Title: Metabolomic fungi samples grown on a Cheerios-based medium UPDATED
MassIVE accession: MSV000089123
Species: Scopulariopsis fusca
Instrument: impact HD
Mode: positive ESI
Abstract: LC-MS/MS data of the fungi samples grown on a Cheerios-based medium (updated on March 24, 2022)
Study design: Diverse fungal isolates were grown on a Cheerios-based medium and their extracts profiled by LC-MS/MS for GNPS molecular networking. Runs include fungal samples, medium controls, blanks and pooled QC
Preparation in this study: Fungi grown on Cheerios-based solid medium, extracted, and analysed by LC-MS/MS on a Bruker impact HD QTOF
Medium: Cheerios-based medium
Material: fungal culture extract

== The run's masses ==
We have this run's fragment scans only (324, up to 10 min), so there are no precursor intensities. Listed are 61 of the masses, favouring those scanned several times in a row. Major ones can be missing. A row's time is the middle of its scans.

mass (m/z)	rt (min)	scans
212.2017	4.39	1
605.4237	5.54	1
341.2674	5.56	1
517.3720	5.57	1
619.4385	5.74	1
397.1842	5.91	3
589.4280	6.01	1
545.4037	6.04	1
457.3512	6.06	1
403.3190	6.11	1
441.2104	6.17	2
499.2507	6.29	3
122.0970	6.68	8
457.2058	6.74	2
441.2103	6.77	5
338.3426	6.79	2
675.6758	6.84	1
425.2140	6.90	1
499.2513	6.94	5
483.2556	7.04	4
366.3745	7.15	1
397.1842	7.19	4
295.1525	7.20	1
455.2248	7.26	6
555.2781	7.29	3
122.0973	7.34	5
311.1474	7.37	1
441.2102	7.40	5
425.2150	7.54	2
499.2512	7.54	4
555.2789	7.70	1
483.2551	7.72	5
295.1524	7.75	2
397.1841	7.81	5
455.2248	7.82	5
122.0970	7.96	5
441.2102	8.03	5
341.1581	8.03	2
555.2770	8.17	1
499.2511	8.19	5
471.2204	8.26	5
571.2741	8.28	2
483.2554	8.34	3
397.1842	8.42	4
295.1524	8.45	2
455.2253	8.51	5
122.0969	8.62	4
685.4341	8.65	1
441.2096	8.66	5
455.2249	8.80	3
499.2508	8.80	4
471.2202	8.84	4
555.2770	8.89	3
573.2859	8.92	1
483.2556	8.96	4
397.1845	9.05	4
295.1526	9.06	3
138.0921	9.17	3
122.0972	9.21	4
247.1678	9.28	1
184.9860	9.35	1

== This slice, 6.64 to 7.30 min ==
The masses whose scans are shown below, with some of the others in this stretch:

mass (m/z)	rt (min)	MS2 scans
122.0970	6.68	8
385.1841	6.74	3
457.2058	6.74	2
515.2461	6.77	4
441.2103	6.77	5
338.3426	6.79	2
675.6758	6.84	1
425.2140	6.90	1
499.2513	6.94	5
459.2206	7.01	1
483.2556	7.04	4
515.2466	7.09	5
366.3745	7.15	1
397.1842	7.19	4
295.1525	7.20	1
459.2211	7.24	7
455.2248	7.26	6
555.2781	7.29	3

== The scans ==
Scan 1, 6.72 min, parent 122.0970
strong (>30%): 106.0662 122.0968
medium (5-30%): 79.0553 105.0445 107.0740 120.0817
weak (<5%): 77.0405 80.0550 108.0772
Best ion formula, uncertain: C8H12N+. A better scan would help confirm this.

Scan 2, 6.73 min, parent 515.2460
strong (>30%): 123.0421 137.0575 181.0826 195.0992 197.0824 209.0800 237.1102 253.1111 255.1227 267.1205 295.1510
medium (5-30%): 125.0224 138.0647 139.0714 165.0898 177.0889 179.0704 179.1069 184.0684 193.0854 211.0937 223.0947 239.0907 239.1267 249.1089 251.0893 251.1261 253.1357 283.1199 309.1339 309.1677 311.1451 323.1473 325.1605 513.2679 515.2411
Best ion formula, uncertain: C21H35N6O9+. This spectrum alone may not be enough to confirm it.
Peaks: 515.2411: C21H35N6O9+ precursor | 309.1339: C16H21O6+ | 239.1267: C13H19O4+ | 211.0937: C7H11N6O2+ | 179.1069: C11H15O2+ | 177.0889: C7H9N6+ | 165.0898: C10H13O2+ | 125.0224: C6H5O3+

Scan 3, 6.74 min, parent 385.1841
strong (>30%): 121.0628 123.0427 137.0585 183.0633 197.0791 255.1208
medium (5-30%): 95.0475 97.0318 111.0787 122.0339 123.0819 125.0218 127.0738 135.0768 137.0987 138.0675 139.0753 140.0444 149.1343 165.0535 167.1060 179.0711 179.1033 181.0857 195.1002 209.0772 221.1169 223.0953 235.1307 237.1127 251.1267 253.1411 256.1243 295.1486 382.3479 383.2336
Best ion formula, uncertain: C17H30NaO8+.
Peaks: 179.1033: C9H16NaO2+ | 167.1060: C10H15O2+ | 139.0753: C8H11O2+ | 138.0675: C8H10O2+• | 135.0768: C7H12NaO+ | 127.0738: C5H12NaO2+ | 125.0218: C4H6NaO3+ | 111.0787: C5H12NaO+ | 95.0475: C4H8NaO+

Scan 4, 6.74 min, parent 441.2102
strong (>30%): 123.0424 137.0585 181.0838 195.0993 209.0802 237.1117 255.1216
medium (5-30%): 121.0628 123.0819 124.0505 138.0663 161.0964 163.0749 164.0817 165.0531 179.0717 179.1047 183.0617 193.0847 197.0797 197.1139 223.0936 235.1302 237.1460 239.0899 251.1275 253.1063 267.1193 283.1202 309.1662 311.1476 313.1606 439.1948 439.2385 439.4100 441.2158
Likely formula C20H34O9 ([M+Na]+, ion C20H34NaO9+). A better scan would help confirm this.
Peaks: 313.1606: C14H26NaO6+ | 309.1662: C15H26NaO5+ | 251.1275: C14H19O4+ | 237.1460: C12H22NaO3+ | 197.1139: C9H18NaO3+ | 179.1047: C9H16NaO2+ | 164.0817: C10H12O2+• | 163.0749: C10H11O2+ | 161.0964: C11H13O+ | 138.0663: C8H10O2+• | 124.0505: C7H8O2+•

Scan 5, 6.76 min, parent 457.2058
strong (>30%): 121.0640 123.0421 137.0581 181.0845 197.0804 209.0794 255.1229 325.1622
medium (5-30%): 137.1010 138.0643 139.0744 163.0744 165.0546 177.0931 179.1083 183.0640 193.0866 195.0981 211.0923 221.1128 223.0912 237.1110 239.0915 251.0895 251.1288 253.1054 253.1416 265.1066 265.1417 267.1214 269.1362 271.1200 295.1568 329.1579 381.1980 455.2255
Likely formula C20H34O10 ([M+Na]+, ion C20H34NaO10+). A better scan would help confirm this.
Peaks: 325.1622: C15H26NaO6+ | 251.1288: C14H19O4+ | 239.0915: C12H15O5+ | 221.1128: C11H18NaO3+ | 211.0923: C9H16NaO4+ | 163.0744: C10H11O2+ | 139.0744: C8H11O2+

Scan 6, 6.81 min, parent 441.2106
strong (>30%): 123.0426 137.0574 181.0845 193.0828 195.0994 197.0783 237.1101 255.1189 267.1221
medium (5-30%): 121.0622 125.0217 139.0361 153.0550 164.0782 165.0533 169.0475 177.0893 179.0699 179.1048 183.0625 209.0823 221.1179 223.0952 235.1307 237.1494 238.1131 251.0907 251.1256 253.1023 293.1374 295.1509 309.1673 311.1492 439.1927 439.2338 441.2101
Best ion formula, uncertain: C20H34NaO9+. A better scan would help confirm this.
Peaks: 441.2101: C20H34NaO9+ precursor | 311.1492: C16H23O6+ | 309.1673: C15H26NaO5+ | 293.1374: C14H22NaO5+ | 237.1494: C14H21O3+ | 221.1179: C13H17O3+ | 179.1048: C9H16NaO2+ | 169.0475: C6H10NaO4+ | 153.0550: C8H9O3+ | 139.0361: C5H8NaO3+ | 125.0217: C4H6NaO3+

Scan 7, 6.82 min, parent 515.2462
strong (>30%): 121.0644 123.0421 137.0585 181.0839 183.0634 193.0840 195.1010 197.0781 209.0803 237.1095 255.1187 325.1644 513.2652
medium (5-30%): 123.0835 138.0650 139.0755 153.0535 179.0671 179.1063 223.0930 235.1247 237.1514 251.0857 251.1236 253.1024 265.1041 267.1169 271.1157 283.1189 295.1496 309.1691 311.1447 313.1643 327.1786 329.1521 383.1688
Best ion formula, uncertain: C21H35N6O9+. This spectrum alone may not be enough to confirm it.
Peaks: 313.1643: C16H25O6+ | 237.1514: C17H19N+• | 179.1063: C11H15O2+ | 153.0535: C8H9O3+ | 139.0755: C8H11O2+ | 138.0650: C6H8N3O+

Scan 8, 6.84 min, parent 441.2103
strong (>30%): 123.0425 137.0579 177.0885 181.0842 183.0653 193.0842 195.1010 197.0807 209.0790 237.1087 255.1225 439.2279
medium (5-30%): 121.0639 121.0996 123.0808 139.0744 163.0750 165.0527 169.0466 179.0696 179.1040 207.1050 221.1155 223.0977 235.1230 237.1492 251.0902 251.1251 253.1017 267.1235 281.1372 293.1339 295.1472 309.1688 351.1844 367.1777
Likely formula C20H34O9 ([M+Na]+, ion C20H34NaO9+). A better scan would help confirm this.
Peaks: 293.1339: C14H22NaO5+ | 251.1251: C12H20NaO4+ | 251.0902: C11H16NaO5+ | 237.1492: C14H21O3+ | 179.1040: C9H16NaO2+ | 177.0885: C9H14NaO2+ | 169.0466: C6H10NaO4+ | 163.0750: C10H11O2+ | 139.0744: C8H11O2+ | 123.0808: C8H11O+

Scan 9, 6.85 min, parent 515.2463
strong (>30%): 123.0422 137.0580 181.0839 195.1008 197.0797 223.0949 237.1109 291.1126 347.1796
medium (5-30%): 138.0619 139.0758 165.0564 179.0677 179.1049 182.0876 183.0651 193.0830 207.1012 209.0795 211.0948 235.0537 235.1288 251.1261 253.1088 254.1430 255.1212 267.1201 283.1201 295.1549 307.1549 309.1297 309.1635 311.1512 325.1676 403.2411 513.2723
Best ion formula, uncertain: C21H35N6O9+. This spectrum alone may not be enough to confirm it.
Peaks: 403.2411: C19H35N2O7+ | 207.1012: C12H15O3+ | 139.0758: C8H11O2+

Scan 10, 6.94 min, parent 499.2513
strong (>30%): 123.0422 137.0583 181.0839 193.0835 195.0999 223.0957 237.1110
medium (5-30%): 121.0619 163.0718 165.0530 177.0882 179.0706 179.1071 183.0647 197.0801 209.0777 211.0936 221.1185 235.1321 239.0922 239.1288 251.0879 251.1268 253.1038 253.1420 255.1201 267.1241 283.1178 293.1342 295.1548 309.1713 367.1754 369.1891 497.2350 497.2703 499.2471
Candidate ion formulas, none certain: C23H40NaO10+ 0.16.

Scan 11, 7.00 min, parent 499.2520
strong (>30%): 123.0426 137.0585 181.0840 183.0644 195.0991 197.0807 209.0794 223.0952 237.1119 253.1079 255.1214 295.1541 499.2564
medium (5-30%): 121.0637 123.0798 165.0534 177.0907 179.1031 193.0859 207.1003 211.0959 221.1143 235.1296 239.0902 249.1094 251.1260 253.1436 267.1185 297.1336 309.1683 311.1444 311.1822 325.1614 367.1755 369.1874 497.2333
Candidate ion formulas, none certain: C23H40NaO10+ 0.16.

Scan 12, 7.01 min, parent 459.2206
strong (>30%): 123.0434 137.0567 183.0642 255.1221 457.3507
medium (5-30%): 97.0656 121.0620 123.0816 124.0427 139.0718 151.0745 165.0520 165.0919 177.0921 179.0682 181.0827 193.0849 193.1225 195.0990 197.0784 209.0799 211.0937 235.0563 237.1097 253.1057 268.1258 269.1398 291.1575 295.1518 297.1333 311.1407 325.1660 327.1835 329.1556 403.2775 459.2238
Probably not a sample metabolite as such: magnesium adduct ion, MgC16H38N3O8Cl+.

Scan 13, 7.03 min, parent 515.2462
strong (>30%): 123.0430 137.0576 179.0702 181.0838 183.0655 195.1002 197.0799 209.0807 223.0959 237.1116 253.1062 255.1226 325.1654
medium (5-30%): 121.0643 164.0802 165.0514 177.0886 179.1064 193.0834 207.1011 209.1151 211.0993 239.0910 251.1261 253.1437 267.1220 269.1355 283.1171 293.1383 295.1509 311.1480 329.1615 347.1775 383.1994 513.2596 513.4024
Best ion formula, uncertain: C21H35N6O9+. This spectrum alone may not be enough to confirm it.
Peaks: 383.1994: C15H31N2O9+ | 347.1775: C10H27N4O9+ | 311.1480: C16H23O6+ | 293.1383: C16H21O5+ | 211.0993: C14H13NO+• | 209.1151: C8H13N6O+ | 207.1011: C12H15O3+ | 179.1064: C11H15O2+ | 177.0886: C7H9N6+

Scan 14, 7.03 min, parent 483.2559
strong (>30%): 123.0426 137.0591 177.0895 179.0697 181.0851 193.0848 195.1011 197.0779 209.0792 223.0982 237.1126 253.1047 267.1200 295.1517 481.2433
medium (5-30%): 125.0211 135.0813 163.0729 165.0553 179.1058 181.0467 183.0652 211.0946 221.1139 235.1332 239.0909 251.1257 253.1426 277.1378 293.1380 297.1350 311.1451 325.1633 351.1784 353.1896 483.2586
Fragments with one fitting formula: 135.0813 C9H11O+.

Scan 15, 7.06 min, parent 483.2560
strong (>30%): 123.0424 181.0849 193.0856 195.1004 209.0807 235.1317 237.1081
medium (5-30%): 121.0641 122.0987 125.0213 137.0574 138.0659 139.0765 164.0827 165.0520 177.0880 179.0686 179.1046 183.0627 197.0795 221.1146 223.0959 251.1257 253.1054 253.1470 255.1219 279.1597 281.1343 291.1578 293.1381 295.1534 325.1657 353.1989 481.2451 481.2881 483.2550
Candidate ion formulas, none certain: C23H40NaO9+ 0.12.

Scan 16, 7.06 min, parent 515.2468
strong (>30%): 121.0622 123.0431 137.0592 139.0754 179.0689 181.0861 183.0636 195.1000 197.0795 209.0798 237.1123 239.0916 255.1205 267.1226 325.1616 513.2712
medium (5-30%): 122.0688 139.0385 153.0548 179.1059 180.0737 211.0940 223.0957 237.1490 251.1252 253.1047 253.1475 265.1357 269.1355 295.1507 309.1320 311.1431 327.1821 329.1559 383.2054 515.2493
Best ion formula, uncertain: C21H35N6O9+. This spectrum alone may not be enough to confirm it.
Peaks: 515.2493: C21H35N6O9+ precursor | 327.1821: C18H23N4O2+ | 311.1431: C11H23N2O8+ | 251.1252: C10H15N6O2+ | 237.1490: C14H21O3+ | 211.0940: C7H11N6O2+ | 179.1059: C11H15O2+ | 153.0548: C8H9O3+ | 139.0754: C8H11O2+ | 139.0385: C7H7O3+

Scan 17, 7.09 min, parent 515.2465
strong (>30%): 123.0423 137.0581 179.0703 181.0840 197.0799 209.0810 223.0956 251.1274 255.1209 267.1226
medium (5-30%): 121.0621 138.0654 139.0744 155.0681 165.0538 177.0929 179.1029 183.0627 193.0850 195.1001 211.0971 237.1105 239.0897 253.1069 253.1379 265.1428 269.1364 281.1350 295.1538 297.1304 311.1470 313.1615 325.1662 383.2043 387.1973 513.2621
Best ion formula, uncertain: C21H35N6O9+. This spectrum alone may not be enough to confirm it.
Peaks: 387.1973: C15H27N6O6+ | 139.0744: C8H11O2+ | 138.0654: C6H8N3O+

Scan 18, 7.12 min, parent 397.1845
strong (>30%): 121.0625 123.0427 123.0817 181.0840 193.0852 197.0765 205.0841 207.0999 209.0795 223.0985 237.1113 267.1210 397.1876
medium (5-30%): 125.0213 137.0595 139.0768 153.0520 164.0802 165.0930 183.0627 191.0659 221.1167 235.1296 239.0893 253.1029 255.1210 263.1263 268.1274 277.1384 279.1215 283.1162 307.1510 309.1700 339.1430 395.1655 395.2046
Likely formula C18H30O8 ([M+Na]+, ion C18H30NaO8+). A better scan would help confirm this.
Peaks: 309.1700: C17H25O5+ | 277.1384: C14H22NaO4+ | 221.1167: C13H17O3+ | 153.0520: C6H10NaO3+ | 125.0213: C4H6NaO3+

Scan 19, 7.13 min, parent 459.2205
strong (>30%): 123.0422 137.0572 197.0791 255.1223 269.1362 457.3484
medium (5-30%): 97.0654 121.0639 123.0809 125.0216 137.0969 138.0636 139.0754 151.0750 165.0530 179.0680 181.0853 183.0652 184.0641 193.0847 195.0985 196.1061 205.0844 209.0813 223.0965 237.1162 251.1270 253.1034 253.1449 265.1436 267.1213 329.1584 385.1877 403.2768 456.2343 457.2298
Probably not a sample metabolite as such: magnesium adduct ion, MgC16H38N3O8Cl+.

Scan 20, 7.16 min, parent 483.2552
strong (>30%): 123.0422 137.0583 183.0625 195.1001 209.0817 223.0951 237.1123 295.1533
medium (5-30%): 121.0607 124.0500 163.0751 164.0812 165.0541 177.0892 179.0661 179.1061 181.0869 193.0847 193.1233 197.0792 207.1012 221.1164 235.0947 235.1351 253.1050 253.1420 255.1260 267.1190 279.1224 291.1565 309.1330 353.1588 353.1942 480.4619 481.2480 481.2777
Best ion formula, uncertain: C23H40NaO9+. A better scan would help confirm this.
Peaks: 353.1588: C16H26NaO7+ | 291.1565: C15H24NaO4+ | 221.1164: C13H17O3+ | 207.1012: C12H15O3+ | 193.1233: C12H17O2+ | 179.1061: C11H15O2+ | 177.0892: C9H14NaO2+ | 163.0751: C10H11O2+

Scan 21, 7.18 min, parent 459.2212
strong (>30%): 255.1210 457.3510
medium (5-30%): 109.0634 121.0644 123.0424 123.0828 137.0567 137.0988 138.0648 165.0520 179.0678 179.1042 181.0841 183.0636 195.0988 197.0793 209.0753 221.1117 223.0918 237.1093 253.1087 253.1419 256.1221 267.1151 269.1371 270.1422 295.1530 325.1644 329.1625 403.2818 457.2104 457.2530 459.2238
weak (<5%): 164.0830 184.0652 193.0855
Probably not a sample metabolite as such: magnesium adduct ion, MgC16H38N3O8Cl+.

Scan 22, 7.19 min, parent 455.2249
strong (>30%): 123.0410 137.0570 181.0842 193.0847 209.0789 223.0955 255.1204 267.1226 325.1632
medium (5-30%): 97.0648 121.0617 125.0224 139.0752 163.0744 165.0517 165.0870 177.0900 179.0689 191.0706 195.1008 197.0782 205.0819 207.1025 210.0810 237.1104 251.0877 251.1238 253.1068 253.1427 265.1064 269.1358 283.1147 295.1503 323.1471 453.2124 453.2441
Likely formula C21H36O9 ([M+Na]+, ion C21H36NaO9+). A better scan would help confirm this.
Peaks: 323.1471: C15H24NaO6+ | 283.1147: C12H20NaO6+ | 251.1238: C12H20NaO4+ | 251.0877: C11H16NaO5+ | 207.1025: C12H15O3+ | 205.0819: C10H14NaO3+ | 191.0706: C11H11O3+ | 177.0900: C11H13O2+ | 165.0870: C8H14NaO2+ | 163.0744: C10H11O2+ | 139.0752: C8H11O2+ | 125.0224: C6H5O3+ | 97.0648: C6H9O+

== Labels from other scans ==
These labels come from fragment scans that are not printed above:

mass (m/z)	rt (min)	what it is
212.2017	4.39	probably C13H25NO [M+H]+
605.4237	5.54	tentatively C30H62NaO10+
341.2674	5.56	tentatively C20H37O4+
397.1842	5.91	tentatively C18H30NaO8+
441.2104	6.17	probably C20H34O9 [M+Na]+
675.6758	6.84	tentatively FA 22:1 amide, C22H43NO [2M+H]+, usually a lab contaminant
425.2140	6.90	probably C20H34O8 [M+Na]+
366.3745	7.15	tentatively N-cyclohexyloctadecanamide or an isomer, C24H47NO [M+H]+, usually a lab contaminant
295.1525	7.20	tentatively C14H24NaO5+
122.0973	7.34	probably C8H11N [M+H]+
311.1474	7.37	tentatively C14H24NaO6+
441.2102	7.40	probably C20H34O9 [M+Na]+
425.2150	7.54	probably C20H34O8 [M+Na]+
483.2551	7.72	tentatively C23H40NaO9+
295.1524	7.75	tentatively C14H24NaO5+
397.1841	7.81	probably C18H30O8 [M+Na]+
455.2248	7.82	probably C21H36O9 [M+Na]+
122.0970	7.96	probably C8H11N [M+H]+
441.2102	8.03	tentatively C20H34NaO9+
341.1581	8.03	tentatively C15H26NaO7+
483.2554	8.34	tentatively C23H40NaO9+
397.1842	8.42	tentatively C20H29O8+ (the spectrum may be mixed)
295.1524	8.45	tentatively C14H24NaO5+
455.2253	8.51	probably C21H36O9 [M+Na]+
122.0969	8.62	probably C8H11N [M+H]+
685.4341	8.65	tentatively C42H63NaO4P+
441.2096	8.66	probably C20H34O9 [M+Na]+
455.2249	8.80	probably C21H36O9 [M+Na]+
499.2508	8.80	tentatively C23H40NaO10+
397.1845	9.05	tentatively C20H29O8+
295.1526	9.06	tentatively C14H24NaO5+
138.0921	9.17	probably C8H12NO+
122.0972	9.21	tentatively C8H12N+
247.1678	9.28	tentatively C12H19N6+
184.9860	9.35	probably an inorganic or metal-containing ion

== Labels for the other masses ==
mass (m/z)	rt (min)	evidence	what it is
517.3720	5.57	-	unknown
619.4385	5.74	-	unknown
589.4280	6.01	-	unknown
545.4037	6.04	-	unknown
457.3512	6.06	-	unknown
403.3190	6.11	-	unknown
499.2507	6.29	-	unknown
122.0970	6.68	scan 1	tentatively C8H12N+
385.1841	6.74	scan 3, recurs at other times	tentatively C17H30NaO8+ (perhaps background, or a peak's tail)
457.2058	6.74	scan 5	probably C20H34O10 [M+Na]+
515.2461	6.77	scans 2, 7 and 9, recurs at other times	tentatively C21H35N6O9+ (perhaps background, or a peak's tail)
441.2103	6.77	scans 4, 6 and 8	probably C20H34O9 [M+Na]+
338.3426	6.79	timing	probably [M+H]+ of the molecule that gives 675.6758 (tentatively FA 22:1 amide), usually a lab contaminant
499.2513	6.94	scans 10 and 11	unknown
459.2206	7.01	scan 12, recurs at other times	probably a magnesium adduct ion (perhaps background, or a peak's tail)
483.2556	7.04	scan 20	tentatively C23H40NaO9+
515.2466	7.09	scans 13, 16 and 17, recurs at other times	tentatively C21H35N6O9+ (perhaps background, or a peak's tail)
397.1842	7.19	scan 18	probably C18H30O8 [M+Na]+
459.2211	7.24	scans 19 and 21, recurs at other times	probably a magnesium adduct ion (perhaps background, or a peak's tail)
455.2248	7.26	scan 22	probably C21H36O9 [M+Na]+
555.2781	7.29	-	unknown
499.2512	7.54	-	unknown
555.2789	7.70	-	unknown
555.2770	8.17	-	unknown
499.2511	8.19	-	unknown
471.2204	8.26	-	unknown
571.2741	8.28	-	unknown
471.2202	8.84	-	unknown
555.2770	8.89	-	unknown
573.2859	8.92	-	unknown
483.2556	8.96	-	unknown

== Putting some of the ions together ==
- At 6.84 min, 2 masses probably come from one molecule, tentatively FA 22:1 amide (C22H43NO), usually a lab contaminant: 675.6758 [2M+H]+ and 338.3426 [M+H]+.